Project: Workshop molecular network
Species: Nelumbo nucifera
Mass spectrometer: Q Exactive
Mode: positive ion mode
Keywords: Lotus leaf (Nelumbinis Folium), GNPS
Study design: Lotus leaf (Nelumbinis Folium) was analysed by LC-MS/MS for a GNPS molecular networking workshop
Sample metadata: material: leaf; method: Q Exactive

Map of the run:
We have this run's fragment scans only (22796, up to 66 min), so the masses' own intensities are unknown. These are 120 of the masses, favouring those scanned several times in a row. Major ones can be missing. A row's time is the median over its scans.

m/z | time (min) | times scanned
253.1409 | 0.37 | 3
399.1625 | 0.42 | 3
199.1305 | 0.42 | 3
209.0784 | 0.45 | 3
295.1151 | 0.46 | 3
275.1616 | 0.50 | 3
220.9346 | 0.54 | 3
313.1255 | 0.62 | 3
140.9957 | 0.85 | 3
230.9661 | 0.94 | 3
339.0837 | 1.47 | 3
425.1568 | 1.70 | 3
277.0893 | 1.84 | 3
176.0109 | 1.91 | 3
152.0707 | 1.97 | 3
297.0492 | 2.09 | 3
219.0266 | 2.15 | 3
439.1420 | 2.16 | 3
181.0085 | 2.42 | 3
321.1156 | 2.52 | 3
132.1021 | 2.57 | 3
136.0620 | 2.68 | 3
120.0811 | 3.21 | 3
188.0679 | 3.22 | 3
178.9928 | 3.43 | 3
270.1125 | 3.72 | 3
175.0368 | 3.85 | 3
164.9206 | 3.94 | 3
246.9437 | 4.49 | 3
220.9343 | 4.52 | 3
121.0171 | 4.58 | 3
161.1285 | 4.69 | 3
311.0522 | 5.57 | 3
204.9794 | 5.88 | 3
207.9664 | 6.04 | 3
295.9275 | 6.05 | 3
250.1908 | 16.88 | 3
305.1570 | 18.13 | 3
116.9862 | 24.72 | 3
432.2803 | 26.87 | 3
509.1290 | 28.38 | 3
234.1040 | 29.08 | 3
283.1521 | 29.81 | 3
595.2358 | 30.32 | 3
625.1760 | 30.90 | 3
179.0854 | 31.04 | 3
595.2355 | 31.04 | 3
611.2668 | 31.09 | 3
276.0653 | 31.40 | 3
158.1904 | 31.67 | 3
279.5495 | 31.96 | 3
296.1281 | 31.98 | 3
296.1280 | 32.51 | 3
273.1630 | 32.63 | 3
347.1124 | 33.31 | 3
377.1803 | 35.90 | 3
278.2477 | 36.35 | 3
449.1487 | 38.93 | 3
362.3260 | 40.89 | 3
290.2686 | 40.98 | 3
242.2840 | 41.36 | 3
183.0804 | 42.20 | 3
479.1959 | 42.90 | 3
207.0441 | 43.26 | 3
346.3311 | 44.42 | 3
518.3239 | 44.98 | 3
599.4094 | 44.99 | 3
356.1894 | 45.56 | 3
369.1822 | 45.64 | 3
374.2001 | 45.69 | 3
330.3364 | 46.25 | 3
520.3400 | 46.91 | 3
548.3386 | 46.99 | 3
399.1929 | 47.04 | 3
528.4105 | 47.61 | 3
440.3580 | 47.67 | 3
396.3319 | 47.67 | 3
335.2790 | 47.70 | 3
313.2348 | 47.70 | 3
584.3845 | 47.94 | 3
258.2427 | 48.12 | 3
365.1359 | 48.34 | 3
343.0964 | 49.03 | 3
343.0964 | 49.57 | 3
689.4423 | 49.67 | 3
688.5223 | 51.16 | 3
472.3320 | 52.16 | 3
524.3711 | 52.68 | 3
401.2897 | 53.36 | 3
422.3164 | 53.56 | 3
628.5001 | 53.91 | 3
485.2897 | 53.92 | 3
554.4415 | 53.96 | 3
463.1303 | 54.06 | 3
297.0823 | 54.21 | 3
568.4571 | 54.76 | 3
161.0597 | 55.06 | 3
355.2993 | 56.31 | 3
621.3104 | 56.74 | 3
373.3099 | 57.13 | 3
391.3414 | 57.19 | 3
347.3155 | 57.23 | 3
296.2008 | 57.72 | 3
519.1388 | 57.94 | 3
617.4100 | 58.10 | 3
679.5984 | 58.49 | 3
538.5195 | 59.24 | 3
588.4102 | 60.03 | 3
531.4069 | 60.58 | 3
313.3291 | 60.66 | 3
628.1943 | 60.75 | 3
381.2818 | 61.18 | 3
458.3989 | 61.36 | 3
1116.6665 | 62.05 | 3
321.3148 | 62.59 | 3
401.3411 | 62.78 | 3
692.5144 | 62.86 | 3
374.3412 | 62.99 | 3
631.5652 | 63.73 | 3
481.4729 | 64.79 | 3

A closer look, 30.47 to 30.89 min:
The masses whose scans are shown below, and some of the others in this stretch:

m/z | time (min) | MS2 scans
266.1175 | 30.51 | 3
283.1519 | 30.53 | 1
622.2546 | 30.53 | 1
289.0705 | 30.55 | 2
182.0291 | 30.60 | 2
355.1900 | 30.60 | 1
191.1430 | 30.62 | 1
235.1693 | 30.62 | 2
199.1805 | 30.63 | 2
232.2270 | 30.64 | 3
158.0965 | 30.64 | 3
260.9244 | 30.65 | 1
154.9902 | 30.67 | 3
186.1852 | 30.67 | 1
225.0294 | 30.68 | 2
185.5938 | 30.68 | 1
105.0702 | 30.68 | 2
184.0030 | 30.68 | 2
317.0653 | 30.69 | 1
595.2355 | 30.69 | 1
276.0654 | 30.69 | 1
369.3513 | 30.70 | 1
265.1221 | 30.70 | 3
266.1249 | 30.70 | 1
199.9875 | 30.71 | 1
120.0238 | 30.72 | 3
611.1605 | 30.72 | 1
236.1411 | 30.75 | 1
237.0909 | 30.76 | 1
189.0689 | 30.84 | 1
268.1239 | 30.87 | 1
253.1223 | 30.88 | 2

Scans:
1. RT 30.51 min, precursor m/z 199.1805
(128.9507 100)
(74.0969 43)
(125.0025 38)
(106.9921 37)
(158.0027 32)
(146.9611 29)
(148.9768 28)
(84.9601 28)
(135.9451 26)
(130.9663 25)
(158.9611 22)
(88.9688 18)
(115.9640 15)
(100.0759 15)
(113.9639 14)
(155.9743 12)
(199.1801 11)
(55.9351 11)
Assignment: Tentative composition C11H23N2O+. The call may need more than this one scan. Much of the strong signal is not assigned to this ion.

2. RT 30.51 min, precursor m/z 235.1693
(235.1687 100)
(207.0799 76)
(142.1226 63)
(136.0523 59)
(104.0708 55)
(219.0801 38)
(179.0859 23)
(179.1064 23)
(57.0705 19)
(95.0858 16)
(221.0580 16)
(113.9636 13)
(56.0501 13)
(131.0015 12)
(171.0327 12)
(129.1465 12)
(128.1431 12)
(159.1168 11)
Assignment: Losses from the precursor: C4H8 to 179.1064. Ion C15H23O2+, likely [M+H]+ of C15H22O2; structure open.

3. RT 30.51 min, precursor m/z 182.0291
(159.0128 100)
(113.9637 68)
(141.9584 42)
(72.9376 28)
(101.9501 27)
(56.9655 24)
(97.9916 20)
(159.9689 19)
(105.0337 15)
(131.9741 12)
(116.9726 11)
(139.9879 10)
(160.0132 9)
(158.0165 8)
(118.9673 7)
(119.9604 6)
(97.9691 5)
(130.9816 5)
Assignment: Reads as inorganic or metal-containing ion. Confidence 0.80.

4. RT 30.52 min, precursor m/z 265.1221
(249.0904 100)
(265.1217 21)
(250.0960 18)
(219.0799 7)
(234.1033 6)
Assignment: Composition C18H17O2+; not identified further. May be an in-source fragment. Confidence 0.99.

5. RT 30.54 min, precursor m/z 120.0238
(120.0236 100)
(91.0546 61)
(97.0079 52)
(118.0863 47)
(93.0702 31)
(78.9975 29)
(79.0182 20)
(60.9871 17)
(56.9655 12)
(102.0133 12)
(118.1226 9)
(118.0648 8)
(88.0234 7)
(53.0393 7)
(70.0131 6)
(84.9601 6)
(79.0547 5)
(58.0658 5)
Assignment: Losses from the precursor: H2O to 102.0133.

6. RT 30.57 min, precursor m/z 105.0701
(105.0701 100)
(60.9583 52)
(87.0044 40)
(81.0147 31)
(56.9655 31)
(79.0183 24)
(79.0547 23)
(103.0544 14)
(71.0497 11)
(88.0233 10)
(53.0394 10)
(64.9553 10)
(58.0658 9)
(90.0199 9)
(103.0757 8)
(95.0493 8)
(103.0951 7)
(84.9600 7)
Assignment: Tentative composition C8H9+. The call may need more than this one scan. Much of the strong signal is not assigned to this ion.

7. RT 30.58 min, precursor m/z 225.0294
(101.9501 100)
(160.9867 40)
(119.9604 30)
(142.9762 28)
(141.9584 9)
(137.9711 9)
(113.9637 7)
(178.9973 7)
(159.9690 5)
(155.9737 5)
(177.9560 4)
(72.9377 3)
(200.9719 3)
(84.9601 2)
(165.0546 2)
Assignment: Reads as inorganic or metal-containing ion. Confidence 0.80.

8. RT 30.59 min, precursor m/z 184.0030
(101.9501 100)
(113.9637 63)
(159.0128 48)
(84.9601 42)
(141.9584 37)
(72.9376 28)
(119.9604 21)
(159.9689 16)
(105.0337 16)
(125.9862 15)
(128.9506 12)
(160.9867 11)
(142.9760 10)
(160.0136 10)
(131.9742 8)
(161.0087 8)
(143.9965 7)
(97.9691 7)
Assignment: Reads as inorganic or metal-containing ion. Confidence 0.80.

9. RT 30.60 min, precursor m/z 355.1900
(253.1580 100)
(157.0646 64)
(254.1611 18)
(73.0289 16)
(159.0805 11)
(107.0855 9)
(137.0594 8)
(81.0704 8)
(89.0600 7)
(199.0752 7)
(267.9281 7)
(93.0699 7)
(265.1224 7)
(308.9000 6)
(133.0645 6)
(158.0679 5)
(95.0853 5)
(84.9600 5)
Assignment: Assigned ions: 253.1580 C18H21O+, 159.0805 C11H11O+, 157.0646 C11H9O+, 73.0289 C3H5O2+. Ion C22H27O4+, likely [M+H]+ of C22H26O4; structure open. Confidence 0.96. Class: Steroids and steroid derivatives.
Ranked candidates for C22H26O4 [M+H]+:
- CC(=O)Oc1ccc2c(c1)CCC1C2=CCC2(C)C(OC(C)=O)CCC12: 0.22
- other: 0.78

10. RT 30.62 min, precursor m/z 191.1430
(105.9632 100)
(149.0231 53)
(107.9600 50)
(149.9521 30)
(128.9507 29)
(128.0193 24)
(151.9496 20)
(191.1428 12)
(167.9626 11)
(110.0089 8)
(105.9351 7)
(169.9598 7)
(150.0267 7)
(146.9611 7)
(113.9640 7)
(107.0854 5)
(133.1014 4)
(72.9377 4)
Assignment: Tentative composition C13H19O+. Much of the strong signal is not assigned to this ion.

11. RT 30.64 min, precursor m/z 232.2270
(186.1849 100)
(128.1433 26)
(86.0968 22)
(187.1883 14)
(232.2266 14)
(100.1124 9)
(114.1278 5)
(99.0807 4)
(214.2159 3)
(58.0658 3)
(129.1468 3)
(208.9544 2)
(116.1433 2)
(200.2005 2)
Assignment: Ion C13H30NO2+, likely [M+H]+ of C13H29NO2; structure open. Confidence 0.85.

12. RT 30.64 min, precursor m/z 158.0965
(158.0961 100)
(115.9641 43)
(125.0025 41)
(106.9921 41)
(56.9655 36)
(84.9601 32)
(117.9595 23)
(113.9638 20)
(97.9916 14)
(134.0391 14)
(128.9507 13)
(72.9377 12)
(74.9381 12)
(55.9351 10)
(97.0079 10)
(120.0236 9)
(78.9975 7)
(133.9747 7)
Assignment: No annotation.

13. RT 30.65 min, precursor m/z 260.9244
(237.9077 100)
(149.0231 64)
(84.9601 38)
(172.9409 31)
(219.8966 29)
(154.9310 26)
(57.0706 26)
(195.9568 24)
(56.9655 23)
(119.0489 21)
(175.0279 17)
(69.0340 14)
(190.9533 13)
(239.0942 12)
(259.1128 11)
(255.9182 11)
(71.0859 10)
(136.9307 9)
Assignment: Reads as inorganic or metal-containing ion. Confidence 0.80.

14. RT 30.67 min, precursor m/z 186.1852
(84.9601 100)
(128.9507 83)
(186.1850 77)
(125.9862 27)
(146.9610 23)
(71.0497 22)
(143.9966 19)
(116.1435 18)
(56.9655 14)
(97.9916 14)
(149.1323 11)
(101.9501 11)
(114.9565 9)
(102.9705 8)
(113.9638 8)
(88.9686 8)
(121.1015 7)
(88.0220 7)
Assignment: Composition C11H24NO+; not identified further. May be an in-source fragment. Much of the strong signal is not assigned to this ion.

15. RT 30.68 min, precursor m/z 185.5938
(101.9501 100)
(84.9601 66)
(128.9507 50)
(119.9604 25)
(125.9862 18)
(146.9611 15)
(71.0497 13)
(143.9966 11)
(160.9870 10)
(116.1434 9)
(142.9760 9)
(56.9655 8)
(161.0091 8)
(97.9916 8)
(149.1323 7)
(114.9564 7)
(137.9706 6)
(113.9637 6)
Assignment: Reads as inorganic or metal-containing ion. Confidence 0.65.

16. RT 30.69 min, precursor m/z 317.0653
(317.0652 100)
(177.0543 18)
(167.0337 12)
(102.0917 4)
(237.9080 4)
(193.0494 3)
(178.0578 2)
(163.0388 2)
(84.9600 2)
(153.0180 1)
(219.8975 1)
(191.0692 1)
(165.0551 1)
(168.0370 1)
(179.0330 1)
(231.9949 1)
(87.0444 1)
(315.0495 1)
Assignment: Composition C16H13O7+; not identified further. Confidence 0.94.

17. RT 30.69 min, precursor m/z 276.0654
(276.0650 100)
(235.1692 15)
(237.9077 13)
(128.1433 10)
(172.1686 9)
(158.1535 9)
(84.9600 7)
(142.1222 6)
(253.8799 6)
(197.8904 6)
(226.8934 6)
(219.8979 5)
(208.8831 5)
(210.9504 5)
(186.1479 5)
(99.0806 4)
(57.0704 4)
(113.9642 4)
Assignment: By mass alone: 99.0806 C6H11O+, 57.0704 C4H9+.

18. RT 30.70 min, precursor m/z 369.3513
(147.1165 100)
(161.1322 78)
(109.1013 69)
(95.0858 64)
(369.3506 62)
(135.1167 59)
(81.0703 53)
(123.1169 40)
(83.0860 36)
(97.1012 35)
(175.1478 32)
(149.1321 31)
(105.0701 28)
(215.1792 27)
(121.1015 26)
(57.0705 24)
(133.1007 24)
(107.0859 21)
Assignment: Composition C27H45+; not identified further. Confidence 1.00.

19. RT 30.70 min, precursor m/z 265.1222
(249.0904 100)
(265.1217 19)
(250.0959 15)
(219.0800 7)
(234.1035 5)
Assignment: Composition C18H17O2+; not identified further. May be an in-source fragment. Confidence 0.99.

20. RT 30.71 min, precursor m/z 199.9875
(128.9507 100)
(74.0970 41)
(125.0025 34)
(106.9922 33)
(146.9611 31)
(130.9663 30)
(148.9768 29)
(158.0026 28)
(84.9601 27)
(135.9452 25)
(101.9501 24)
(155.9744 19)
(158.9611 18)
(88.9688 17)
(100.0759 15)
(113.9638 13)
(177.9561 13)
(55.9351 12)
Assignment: Reads as inorganic or metal-containing ion. Confidence 0.65.

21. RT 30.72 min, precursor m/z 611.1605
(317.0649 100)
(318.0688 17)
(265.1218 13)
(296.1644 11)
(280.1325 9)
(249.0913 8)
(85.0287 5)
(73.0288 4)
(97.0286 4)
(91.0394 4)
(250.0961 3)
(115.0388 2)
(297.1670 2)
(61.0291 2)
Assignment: Assigned ions: 265.1218 C18H17O2+, 249.0913 C17H13O2+, 85.0287 C4H5O2+. Composition C27H31O16+; not identified further.

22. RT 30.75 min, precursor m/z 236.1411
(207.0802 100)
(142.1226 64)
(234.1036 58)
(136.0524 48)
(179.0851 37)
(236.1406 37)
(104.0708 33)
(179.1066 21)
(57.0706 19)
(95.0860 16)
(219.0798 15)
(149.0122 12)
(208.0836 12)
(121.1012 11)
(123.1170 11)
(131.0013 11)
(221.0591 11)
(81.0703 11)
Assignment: By mass alone: 142.1226 C8H16NO+, 123.1170 C9H15+, 121.1012 C9H13+, 104.0708 C4H10NO2+, 95.0860 C7H11+.

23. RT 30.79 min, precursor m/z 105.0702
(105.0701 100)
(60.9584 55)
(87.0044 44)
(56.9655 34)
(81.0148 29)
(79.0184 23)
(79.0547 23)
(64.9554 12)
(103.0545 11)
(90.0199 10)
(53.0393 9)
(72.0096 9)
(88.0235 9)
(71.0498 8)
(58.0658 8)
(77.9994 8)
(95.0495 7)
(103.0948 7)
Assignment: Tentative composition C8H9+. The call may need more than this one scan. Much of the strong signal is not assigned to this ion.

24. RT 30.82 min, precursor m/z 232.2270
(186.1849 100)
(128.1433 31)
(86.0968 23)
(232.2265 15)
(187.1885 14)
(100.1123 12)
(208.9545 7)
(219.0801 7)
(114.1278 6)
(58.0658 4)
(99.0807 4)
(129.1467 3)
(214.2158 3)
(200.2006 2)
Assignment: Losses from the precursor: C2H6O to 186.1849. Assigned product ions: 186.1849 C11H24NO+, 128.1433 C8H18N+, 100.1123 C6H14N+, 86.0968 C5H12N+. Ion C13H30NO2+, likely [M+H]+ of C13H29NO2; structure open. Confidence 0.85.

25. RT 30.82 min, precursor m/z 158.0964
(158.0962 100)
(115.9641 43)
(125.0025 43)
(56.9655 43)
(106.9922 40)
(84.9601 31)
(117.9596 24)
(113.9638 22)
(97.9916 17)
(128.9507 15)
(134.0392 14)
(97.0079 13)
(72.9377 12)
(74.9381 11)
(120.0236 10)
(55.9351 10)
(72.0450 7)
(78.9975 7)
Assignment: Unknown.

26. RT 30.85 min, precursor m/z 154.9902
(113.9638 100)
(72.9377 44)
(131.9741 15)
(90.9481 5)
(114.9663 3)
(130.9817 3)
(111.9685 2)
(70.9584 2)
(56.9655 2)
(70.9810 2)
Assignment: Reads as inorganic or metal-containing ion. Confidence 0.80.

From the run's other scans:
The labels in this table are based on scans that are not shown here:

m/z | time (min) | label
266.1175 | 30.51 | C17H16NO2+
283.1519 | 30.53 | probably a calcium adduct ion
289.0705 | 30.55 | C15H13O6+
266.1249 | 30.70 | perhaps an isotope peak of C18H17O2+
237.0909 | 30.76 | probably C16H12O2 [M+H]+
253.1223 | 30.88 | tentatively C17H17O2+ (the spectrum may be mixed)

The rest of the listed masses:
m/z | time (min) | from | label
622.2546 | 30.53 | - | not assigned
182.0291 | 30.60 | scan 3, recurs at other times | probably an inorganic or metal-containing ion (perhaps background, or a peak's tail)
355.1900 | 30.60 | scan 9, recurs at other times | probably C22H26O4 [M+H]+ (perhaps background, or a peak's tail)
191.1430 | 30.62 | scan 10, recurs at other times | tentatively C13H19O+ (the spectrum may be mixed) (perhaps background, or a peak's tail)
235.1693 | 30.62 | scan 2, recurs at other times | probably C15H22O2 [M+H]+ (perhaps background, or a peak's tail)
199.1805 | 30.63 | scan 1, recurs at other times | tentatively C11H23N2O+ (the spectrum may be mixed) (perhaps background, or a peak's tail)
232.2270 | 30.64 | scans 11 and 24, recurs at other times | probably C13H29NO2 [M+H]+ (perhaps background, or a peak's tail)
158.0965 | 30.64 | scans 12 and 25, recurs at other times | not assigned (perhaps background, or a peak's tail)
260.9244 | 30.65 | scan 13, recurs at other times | probably an inorganic or metal-containing ion (perhaps background, or a peak's tail)
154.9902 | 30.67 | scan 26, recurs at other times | probably an inorganic or metal-containing ion (perhaps background, or a peak's tail)
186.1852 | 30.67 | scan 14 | probably C11H24NO+ (the spectrum may be mixed)
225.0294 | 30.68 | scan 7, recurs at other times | probably an inorganic or metal-containing ion (perhaps background, or a peak's tail)
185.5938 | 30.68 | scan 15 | probably an inorganic or metal-containing ion
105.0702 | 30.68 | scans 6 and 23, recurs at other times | tentatively C8H9+ (the spectrum may be mixed) (perhaps background, or a peak's tail)
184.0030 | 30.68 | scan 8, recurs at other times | probably an inorganic or metal-containing ion (perhaps background, or a peak's tail)
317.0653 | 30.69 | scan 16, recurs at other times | C16H13O7+ (perhaps background, or a peak's tail)
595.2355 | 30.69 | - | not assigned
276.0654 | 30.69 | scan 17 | not assigned
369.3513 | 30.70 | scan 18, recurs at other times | C27H45+ (perhaps background, or a peak's tail)
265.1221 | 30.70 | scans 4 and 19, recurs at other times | C18H17O2+ (perhaps background, or a peak's tail)
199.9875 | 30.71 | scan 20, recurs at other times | probably an inorganic or metal-containing ion (perhaps background, or a peak's tail)
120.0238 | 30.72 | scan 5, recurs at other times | not assigned (perhaps background, or a peak's tail)
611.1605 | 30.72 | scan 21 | probably C27H31O16+
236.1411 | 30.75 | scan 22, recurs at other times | not assigned (perhaps background, or a peak's tail)
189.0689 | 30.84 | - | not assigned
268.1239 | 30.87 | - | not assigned